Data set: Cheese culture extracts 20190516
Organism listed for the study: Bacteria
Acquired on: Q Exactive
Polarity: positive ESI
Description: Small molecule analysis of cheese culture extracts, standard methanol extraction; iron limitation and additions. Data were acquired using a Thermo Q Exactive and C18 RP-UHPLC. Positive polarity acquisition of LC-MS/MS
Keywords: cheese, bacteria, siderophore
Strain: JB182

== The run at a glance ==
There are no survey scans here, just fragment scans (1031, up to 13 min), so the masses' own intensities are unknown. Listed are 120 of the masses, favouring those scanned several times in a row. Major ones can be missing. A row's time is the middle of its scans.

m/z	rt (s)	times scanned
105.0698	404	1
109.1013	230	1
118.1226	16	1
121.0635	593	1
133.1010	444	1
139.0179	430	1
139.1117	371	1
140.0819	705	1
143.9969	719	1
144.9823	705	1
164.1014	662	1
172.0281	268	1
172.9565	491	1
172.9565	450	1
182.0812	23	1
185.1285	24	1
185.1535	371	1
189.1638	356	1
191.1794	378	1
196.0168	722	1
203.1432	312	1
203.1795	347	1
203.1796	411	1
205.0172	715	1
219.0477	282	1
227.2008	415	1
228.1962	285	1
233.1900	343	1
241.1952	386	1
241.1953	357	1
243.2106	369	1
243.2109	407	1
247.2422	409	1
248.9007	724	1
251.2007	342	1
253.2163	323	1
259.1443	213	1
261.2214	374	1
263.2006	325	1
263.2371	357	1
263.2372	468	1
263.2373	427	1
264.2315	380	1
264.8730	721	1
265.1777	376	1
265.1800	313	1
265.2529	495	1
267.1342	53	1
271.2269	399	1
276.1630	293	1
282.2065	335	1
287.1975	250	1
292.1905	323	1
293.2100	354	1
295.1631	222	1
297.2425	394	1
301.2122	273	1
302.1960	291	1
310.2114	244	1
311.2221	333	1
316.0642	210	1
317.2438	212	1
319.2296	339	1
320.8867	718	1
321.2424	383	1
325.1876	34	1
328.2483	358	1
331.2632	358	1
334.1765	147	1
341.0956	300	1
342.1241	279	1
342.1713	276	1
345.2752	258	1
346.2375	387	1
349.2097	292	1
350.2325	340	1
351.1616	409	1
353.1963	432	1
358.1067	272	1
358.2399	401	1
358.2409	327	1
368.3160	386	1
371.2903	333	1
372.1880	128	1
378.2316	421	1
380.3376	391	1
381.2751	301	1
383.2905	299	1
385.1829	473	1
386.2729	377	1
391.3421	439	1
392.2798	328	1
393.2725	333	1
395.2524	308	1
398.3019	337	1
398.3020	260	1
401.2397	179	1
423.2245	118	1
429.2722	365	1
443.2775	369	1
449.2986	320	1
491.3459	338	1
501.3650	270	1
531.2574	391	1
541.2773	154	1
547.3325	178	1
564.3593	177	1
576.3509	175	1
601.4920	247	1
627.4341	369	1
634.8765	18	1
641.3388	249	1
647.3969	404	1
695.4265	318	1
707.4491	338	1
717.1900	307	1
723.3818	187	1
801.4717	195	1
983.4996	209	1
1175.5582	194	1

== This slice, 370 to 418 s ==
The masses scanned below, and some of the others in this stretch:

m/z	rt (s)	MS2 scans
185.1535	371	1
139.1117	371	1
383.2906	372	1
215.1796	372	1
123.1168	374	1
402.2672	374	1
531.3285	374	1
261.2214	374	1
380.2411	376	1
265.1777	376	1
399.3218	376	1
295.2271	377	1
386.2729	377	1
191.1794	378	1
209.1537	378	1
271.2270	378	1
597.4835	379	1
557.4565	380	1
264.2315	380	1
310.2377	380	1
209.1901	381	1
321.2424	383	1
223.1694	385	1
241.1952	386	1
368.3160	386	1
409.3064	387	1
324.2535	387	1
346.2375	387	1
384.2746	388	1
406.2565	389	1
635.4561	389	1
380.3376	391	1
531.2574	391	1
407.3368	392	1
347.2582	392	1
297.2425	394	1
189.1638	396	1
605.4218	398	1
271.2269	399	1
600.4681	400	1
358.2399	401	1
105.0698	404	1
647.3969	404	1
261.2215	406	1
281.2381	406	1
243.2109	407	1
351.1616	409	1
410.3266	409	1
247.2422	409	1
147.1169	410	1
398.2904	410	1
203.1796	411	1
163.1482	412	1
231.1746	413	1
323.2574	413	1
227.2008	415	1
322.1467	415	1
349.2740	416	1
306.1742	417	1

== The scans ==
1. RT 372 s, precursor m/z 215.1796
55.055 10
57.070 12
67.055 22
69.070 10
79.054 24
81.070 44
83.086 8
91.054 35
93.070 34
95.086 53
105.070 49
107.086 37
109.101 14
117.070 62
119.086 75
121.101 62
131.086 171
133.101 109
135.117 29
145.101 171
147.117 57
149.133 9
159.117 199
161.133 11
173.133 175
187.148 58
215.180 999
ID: Composition C16H23+; not identified further. Confidence 1.00.
Assigned peaks:
55.055 = C4H7+
57.070 = C4H9+
67.055 = C5H7+
69.070 = C5H9+
79.054 = C6H7+
81.070 = C6H9+
83.086 = C6H11+
91.054 = C7H7+
93.070 = C7H9+
95.086 = C7H11+
105.070 = C8H9+
107.086 = C8H11+
109.101 = C8H13+
117.070 = C9H9+
119.086 = C9H11+
121.101 = C9H13+
131.086 = C10H11+
133.101 = C10H13+
135.117 = C10H15+
145.101 = C11H13+
147.117 = C11H15+
149.133 = C11H17+
159.117 = C12H15+
161.133 = C12H17+
173.133 = C13H17+
187.148 = C14H19+
215.180 = C16H23+ precursor

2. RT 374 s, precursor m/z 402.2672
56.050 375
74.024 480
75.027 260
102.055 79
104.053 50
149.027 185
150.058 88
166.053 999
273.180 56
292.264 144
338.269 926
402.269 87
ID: C21H40NO4S+; most likely C21H39NO4S as [M+H]+. No structure assigned. Confidence 0.95. Class: Carboxylic acids and derivatives.
Assigned peaks:
56.050 = C3H6N+
74.024 = C2H4NO2+
75.027 = C3H7S+
102.055 = C4H8NO2+
104.053 = C4H10NS+
149.027 = C5H9O3S+
150.058 = C5H12NO2S+
166.053 = C5H12NO3S+
292.264 = C19H34NO+
338.269 = C20H36NO3+
402.269 = C21H40NO4S+ precursor

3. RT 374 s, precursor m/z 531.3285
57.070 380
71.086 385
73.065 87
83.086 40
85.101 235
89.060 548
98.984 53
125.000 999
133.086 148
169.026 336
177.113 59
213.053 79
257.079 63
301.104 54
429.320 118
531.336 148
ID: C24H52O10P+; most likely C24H51O10P as [M+H]+. No structure assigned. Confidence 0.95. Class: Organic phosphoric acids and derivatives.
Ranked candidates for C24H51O10P [M+H]+:
CCCCCCCCCCCCOCCOCCOCCOCCOCCOCCOP(=O)(O)O (in silico), p=21%
something else, p=79%
Assigned peaks:
57.070 = C4H9+
71.086 = C5H11+
73.065 = C4H9O+
83.086 = C6H11+
85.101 = C6H13+
89.060 = C4H9O2+
98.984 = H4O4P+
125.000 = C2H6O4P+
133.086 = C6H13O3+
169.026 = C4H10O5P+
177.113 = C8H17O4+
213.053 = C6H14O6P+
257.079 = C8H18O7P+
301.104 = C10H22O8P+
429.320 = C24H45O6+
531.336 = C24H52O10P+ precursor

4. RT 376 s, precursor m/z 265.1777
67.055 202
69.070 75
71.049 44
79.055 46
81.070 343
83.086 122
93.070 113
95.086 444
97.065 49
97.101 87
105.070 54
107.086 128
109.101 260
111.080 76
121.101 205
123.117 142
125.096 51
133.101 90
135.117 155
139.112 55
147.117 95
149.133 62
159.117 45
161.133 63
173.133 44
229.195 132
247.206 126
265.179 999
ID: Composition C14H26NaO3+; not identified further. This ion alone may not settle the call. Confidence 0.96.
Assigned peaks:
67.055 = C5H7+
69.070 = C5H9+
71.049 = C4H7O+
79.055 = C6H7+
81.070 = C6H9+
83.086 = C6H11+
93.070 = C7H9+
95.086 = C7H11+
97.065 = C6H9O+
97.101 = C7H13+
105.070 = C8H9+
107.086 = C8H11+
109.101 = C8H13+
111.080 = C7H11O+
121.101 = C9H13+
123.117 = C9H15+
125.096 = C8H13O+
133.101 = C10H13+
135.117 = C10H15+
139.112 = C9H15O+
147.117 = C11H15+
149.133 = C11H17+
159.117 = C12H15+
161.133 = C12H17+
173.133 = C13H17+
265.179 = C14H26NaO3+ precursor

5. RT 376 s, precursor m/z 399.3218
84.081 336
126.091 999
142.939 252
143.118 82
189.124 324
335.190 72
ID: C22H43N2O4+; most likely C22H42N2O4 as [M+H]+. No structure assigned. Confidence 0.97.
Ranked candidates for C22H42N2O4 [M+H]+:
CCCCCCCCCCCCCC(=O)NCCCCC(NC(C)=O)C(=O)O (in silico), p=9%
CCCCCCCCCCCCCC(=O)NC(CCCCNC(C)=O)C(=O)O (in silico), p=8%
something else, p=83%
Assigned peaks:
84.081 = C5H10N+
126.091 = C7H12NO+
143.118 = C7H15N2O+
189.124 = C8H17N2O3+

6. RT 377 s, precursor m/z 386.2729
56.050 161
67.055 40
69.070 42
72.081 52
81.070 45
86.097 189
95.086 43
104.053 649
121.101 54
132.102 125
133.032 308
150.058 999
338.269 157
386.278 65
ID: C21H39NO3S, [M+H]+: FA 16:1 amide of methionine or an isomer (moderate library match). Belongs to N-acyl amide.
Assigned peaks:
56.050 = C3H6N+
67.055 = C5H7+
69.070 = C5H9+
81.070 = C6H9+
95.086 = C7H11+
104.053 = C4H10NS+
121.101 = C9H13+
133.032 = C5H9O2S+
150.058 = C5H12NO2S+
338.269 = C20H36NO3+

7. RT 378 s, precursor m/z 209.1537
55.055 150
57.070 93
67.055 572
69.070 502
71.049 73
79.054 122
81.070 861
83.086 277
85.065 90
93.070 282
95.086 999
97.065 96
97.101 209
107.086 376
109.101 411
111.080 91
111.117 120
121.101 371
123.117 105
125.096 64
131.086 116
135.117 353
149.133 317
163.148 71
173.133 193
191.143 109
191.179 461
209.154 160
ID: Composition C13H21O2+; not identified further. Confidence 0.99.
Assigned peaks:
55.055 = C4H7+
57.070 = C4H9+
67.055 = C5H7+
69.070 = C5H9+
71.049 = C4H7O+
79.054 = C6H7+
81.070 = C6H9+
83.086 = C6H11+
85.065 = C5H9O+
93.070 = C7H9+
95.086 = C7H11+
97.065 = C6H9O+
97.101 = C7H13+
107.086 = C8H11+
109.101 = C8H13+
111.080 = C7H11O+
111.117 = C8H15+
121.101 = C9H13+
123.117 = C9H15+
125.096 = C8H13O+
131.086 = C10H11+
135.117 = C10H15+
149.133 = C11H17+
163.148 = C12H19+
173.133 = C13H17+
191.143 = C13H19O+
209.154 = C13H21O2+ precursor

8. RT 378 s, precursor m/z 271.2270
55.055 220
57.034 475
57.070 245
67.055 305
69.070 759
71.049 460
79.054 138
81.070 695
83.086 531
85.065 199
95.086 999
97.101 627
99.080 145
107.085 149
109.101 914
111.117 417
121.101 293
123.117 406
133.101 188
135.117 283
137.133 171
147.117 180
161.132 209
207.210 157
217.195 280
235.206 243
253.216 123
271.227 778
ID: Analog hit: FA 18:2;O | [M+H]+ | delta -26.0157 | -C2H2. 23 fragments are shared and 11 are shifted. That gives C16H30O3 ([M+H]+). Reads as C2H2 fewer. The link is tentative.
Assigned peaks:
55.055 = C4H7+
57.034 = C3H5O+
57.070 = C4H9+
67.055 = C5H7+
69.070 = C5H9+
71.049 = C4H7O+
79.054 = C6H7+
81.070 = C6H9+
83.086 = C6H11+
85.065 = C5H9O+
95.086 = C7H11+
97.101 = C7H13+
99.080 = C6H11O+
107.085 = C8H11+
109.101 = C8H13+
111.117 = C8H15+
121.101 = C9H13+
123.117 = C9H15+
133.101 = C10H13+
135.117 = C10H15+
137.133 = C10H17+
147.117 = C11H15+
217.195 = C16H25+
235.206 = C16H27O+
253.216 = C16H29O2+
271.227 = C16H31O3+ precursor

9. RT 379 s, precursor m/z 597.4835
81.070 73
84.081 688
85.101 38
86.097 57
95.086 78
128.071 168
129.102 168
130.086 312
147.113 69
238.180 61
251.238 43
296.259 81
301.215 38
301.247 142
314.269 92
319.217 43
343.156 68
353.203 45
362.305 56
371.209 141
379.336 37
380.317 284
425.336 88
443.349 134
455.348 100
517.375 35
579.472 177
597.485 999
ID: C34H65N2O6+; most likely C34H64N2O6 as [M+H]+. No structure assigned. Confidence 0.87.
Ranked candidates for C34H64N2O6 [M+H]+:
CCCCCCCCCC(=O)NCCCCC(NC(=O)CCCCCCCCCCCCCCCCC(=O)O)C(=O)O (in silico), p=10%
CCCCCCCCCC(=O)NC(CCCCNC(=O)CCCCCCCCCCCCCCCCC(=O)O)C(=O)O (in silico), p=8%
something else, p=82%
Assigned peaks:
81.070 = C6H9+
84.081 = C5H10N+
85.101 = C6H13+
86.097 = C5H12N+
95.086 = C7H11+
128.071 = C6H10NO2+
129.102 = C6H13N2O+
130.086 = C6H12NO2+
147.113 = C6H15N2O2+
238.180 = C14H24NO2+
296.259 = C18H34NO2+
314.269 = C18H36NO3+
319.217 = C22H27N2+
362.305 = C23H40NO2+
380.317 = C23H42NO3+
443.349 = C24H47N2O5+
455.348 = C25H47N2O5+
579.472 = C34H63N2O5+
597.485 = C34H65N2O6+ precursor

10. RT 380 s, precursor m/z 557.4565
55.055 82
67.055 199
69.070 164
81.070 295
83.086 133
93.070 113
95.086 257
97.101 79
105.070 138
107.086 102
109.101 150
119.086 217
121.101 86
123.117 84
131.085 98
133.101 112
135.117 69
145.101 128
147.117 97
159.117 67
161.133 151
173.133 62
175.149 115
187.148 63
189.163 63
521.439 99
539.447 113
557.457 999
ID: Composition C36H61O4+; not identified further. Confidence 1.00.
Assigned peaks:
55.055 = C4H7+
67.055 = C5H7+
69.070 = C5H9+
81.070 = C6H9+
83.086 = C6H11+
93.070 = C7H9+
95.086 = C7H11+
97.101 = C7H13+
105.070 = C8H9+
107.086 = C8H11+
109.101 = C8H13+
119.086 = C9H11+
121.101 = C9H13+
123.117 = C9H15+
131.085 = C10H11+
133.101 = C10H13+
135.117 = C10H15+
145.101 = C11H13+
147.117 = C11H15+
159.117 = C12H15+
161.133 = C12H17+
173.133 = C13H17+
175.149 = C13H19+
187.148 = C14H19+
189.163 = C14H21+
539.447 = C36H59O3+
557.457 = C36H61O4+ precursor

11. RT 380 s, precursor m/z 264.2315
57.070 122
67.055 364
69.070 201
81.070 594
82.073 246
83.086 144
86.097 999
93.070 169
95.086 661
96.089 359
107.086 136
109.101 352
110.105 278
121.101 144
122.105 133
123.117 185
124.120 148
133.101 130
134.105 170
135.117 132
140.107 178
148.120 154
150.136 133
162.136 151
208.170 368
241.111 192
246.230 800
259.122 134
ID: Neutral losses: C4H8 to 208.170. Low-mass fragments fit 140.107 C8H14NO+, 135.117 C10H15+, 133.101 C10H13+, 123.117 C9H15+, 121.101 C9H13+, 109.101 C8H13+, 107.086 C8H11+, 95.086 C7H11+, 93.070 C7H9+, 86.097 C5H12N+, 83.086 C6H11+, 81.070 C6H9+, 69.070 C5H9+, 67.055 C5H7+, 57.070 C4H9+. Commonly read as 86.097 (leucine or isoleucine immonium), though other structures fit. No formula scored well. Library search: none.

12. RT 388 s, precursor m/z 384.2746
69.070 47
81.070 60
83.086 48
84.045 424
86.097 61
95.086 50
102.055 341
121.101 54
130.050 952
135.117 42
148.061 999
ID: FA 16:1 amide of glutamic acid, C21H37NO5, [M+H]+ (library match). (N-acyl amide).
Assigned peaks:
81.070 = C6H9+
83.086 = C6H11+
84.045 = C4H6NO+
95.086 = C7H11+
102.055 = C4H8NO2+
121.101 = C9H13+
130.050 = C5H8NO3+
135.117 = C10H15+
148.061 = C5H10NO4+

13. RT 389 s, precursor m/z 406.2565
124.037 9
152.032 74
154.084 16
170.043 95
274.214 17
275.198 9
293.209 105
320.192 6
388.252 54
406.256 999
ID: Comes out with scan 12, and the two masses fit one molecule, C21H37NO5, as [M+H]+ there and [M+Na]+ here. Probably FA 16:1 amide of glutamic acid, C21H37NO5, as [M+Na]+. Confidence 0.74.
Assigned peaks:
124.037 = C4H7NNaO2+
152.032 = C5H7NNaO3+
154.084 = C6H13NNaO2+
170.043 = C5H9NNaO4+
274.214 = C16H29NNaO+
275.198 = C16H28NaO2+
293.209 = C16H30NaO3+
406.256 = C21H37NNaO5+ precursor

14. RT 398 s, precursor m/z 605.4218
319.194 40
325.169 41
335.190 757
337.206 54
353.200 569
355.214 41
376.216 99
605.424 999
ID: Best ion formula, uncertain: C30H62NaO10+. This ion alone may not settle the call.

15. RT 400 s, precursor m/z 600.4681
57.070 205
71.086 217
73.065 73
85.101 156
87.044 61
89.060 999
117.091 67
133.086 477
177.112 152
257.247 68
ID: C30H62O10, seen as [M+NH4]+. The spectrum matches Polidocanol, CCCCCCCCCCCCOCCOCCOCCOCCOCCOCCOCCOCCOCCO (MSI level 2). Branching and double-bond position are not determined by this spectrum.
Assigned peaks:
57.070 = C4H9+
71.086 = C5H11+
73.065 = C4H9O+
85.101 = C6H13+
87.044 = C4H7O2+
89.060 = C4H9O2+
117.091 = C6H13O2+
133.086 = C6H13O3+
177.112 = C8H17O4+
257.247 = C16H33O2+

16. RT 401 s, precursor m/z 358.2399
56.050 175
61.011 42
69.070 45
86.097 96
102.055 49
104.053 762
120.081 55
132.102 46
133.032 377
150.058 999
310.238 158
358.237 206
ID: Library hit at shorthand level: FA 14:1 amide of methionine | C19H35NO3S | [M+H]+. Class: N-acyl amide.
Assigned peaks:
56.050 = C3H6N+
61.011 = C2H5S+
69.070 = C5H9+
86.097 = C5H12N+
102.055 = C4H8NO2+
104.053 = C4H10NS+
120.081 = C8H10N+
132.102 = C6H14NO2+
133.032 = C5H9O2S+
150.058 = C5H12NO2S+
310.238 = C18H32NO3+

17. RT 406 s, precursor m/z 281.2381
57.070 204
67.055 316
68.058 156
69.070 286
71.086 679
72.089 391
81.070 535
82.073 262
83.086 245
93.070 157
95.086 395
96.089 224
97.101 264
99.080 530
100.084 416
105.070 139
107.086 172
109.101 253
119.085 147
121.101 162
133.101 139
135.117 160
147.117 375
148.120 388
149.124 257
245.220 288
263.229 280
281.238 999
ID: Low-mass fragments fit 81.070 C6H9+, 71.086 C5H11+, 69.070 C5H9+, 67.055 C5H7+, 57.070 C4H9+. No formula scored well. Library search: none.

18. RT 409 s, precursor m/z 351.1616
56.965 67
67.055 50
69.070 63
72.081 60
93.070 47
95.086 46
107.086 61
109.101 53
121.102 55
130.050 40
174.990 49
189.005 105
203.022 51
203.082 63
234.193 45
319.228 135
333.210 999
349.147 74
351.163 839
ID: Low-mass fragments fit 121.102 C9H13+, 109.101 C8H13+, 107.086 C8H11+, 72.081 C4H10N+, 69.070 C5H9+, 67.055 C5H7+. No formula scored well. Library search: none.

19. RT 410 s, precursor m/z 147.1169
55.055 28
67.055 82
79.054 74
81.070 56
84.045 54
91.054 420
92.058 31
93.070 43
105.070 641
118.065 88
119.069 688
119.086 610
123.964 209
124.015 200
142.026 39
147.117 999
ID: Composition C11H15+; not identified further. Confidence 1.00.
Assigned peaks:
55.055 = C4H7+
67.055 = C5H7+
79.054 = C6H7+
81.070 = C6H9+
91.054 = C7H7+
93.070 = C7H9+
105.070 = C8H9+
119.086 = C9H11+
147.117 = C11H15+ precursor

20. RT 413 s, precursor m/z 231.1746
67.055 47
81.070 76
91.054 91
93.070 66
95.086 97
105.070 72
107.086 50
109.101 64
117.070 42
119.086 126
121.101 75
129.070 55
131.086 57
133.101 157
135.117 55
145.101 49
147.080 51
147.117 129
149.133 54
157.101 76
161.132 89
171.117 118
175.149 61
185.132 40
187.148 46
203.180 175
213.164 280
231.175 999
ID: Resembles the [M+H-H2O]+ spectrum of FA 18:3 (m/z 261.2213); the precursor differs by -C2H6. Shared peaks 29, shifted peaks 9. Ion formula C16H23O+. Treat the relationship as a lead only.
Assigned peaks:
67.055 = C5H7+
81.070 = C6H9+
91.054 = C7H7+
93.070 = C7H9+
95.086 = C7H11+
105.070 = C8H9+
107.086 = C8H11+
109.101 = C8H13+
117.070 = C9H9+
119.086 = C9H11+
121.101 = C9H13+
129.070 = C10H9+
131.086 = C10H11+
133.101 = C10H13+
135.117 = C10H15+
145.101 = C11H13+
147.117 = C11H15+
149.133 = C11H17+
157.101 = C12H13+
161.132 = C12H17+
171.117 = C13H15+
175.149 = C13H19+
185.132 = C14H17+
187.148 = C14H19+
203.180 = C15H23+
213.164 = C16H21+
231.175 = C16H23O+ precursor

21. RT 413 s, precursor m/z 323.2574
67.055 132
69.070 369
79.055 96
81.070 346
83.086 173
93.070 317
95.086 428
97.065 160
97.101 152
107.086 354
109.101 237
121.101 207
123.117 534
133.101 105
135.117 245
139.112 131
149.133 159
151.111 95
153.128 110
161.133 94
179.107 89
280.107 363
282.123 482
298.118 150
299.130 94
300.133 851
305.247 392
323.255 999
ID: Neutral losses: H2O to 305.247. Low-mass fragments fit 161.133 C12H17+, 153.128 C10H17O+, 149.133 C11H17+, 139.112 C9H15O+, 135.117 C10H15+, 133.101 C10H13+, 123.117 C9H15+, 121.101 C9H13+, 109.101 C8H13+, 107.086 C8H11+, 97.101 C7H13+, 97.065 C6H9O+, 95.086 C7H11+, 93.070 C7H9+, 83.086 C6H11+, 81.070 C6H9+, 79.055 C6H7+, 69.070 C5H9+, 67.055 C5H7+. No formula scored well. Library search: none.

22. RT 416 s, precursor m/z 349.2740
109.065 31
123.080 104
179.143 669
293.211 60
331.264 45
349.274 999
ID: Composition C22H37O3+; not identified further. Confidence 0.99.
Assigned peaks:
109.065 = C7H9O+
123.080 = C8H11O+
179.143 = C12H19O+
293.211 = C18H29O3+
331.264 = C22H35O2+
349.274 = C22H37O3+ precursor

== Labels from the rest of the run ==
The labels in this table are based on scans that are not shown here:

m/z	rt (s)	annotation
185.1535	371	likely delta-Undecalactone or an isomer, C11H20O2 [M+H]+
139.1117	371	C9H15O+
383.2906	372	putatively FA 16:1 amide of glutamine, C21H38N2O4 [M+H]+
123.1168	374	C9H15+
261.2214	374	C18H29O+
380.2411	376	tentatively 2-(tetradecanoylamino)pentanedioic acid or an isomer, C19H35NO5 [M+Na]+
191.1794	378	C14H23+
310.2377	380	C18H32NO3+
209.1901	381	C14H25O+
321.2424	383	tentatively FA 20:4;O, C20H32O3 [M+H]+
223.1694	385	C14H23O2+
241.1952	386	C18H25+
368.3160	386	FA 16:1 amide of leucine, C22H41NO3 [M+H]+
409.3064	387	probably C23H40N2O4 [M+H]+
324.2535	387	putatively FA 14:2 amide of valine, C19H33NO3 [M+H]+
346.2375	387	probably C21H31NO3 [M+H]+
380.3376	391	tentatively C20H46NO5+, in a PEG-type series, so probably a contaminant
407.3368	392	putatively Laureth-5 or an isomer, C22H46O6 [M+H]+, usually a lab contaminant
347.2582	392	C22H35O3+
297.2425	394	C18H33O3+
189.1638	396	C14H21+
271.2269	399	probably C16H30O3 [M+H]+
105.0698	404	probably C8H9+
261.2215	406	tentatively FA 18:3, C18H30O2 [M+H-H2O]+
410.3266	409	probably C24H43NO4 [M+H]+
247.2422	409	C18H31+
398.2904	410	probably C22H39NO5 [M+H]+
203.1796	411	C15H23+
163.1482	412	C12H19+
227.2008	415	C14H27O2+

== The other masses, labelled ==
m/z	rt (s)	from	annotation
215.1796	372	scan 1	C16H23+
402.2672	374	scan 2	probably C21H39NO4S [M+H]+
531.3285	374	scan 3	probably C24H51O10P [M+H]+
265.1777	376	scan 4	probably C14H26NaO3+
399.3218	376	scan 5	probably C22H42N2O4 [M+H]+
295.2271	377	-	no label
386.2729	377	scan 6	tentatively FA 16:1 amide of methionine or an isomer, C21H39NO3S [M+H]+
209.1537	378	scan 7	C13H21O2+
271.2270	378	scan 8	probably C16H30O3 [M+H]+
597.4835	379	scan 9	probably C34H64N2O6 [M+H]+
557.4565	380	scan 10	C36H61O4+
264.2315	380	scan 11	no label
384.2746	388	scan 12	putatively FA 16:1 amide of glutamic acid, C21H37NO5 [M+H]+
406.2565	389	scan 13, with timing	probably [M+Na]+ of the molecule that gives 384.2746 (putatively FA 16:1 amide of glutamic acid)
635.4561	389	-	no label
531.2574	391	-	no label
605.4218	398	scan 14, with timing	probably [M+Na]+ of the molecule that gives 600.4681 (putatively Polidocanol or an isomer), usually a lab contaminant
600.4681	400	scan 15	putatively Polidocanol or an isomer, C30H62O10 [M+NH4]+, usually a lab contaminant
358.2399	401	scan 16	putatively FA 14:1 amide of methionine, C19H35NO3S [M+H]+
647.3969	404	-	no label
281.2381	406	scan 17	no label
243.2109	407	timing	probably [M+H-2H2O]+ of the molecule that gives 261.2215 (tentatively FA 18:3)
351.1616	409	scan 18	no label
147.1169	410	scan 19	C11H15+
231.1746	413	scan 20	C16H23O+
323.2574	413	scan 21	no label
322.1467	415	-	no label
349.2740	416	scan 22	C22H37O3+
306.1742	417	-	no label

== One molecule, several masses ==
- At 388 s, 2 masses probably come from one molecule, putatively FA 16:1 amide of glutamic acid (C21H37NO5): 384.2746 [M+H]+ and 406.2565 [M+Na]+.
- At 400 s, 2 masses probably come from one molecule, putatively Polidocanol or an isomer (C30H62O10), usually a lab contaminant: 600.4681 [M+NH4]+ and 605.4218 [M+Na]+.
- At 406 s, 2 masses probably come from one molecule, tentatively FA 18:3 (C18H30O2): 261.2215 [M+H-H2O]+ and 243.2109 [M+H-2H2O]+.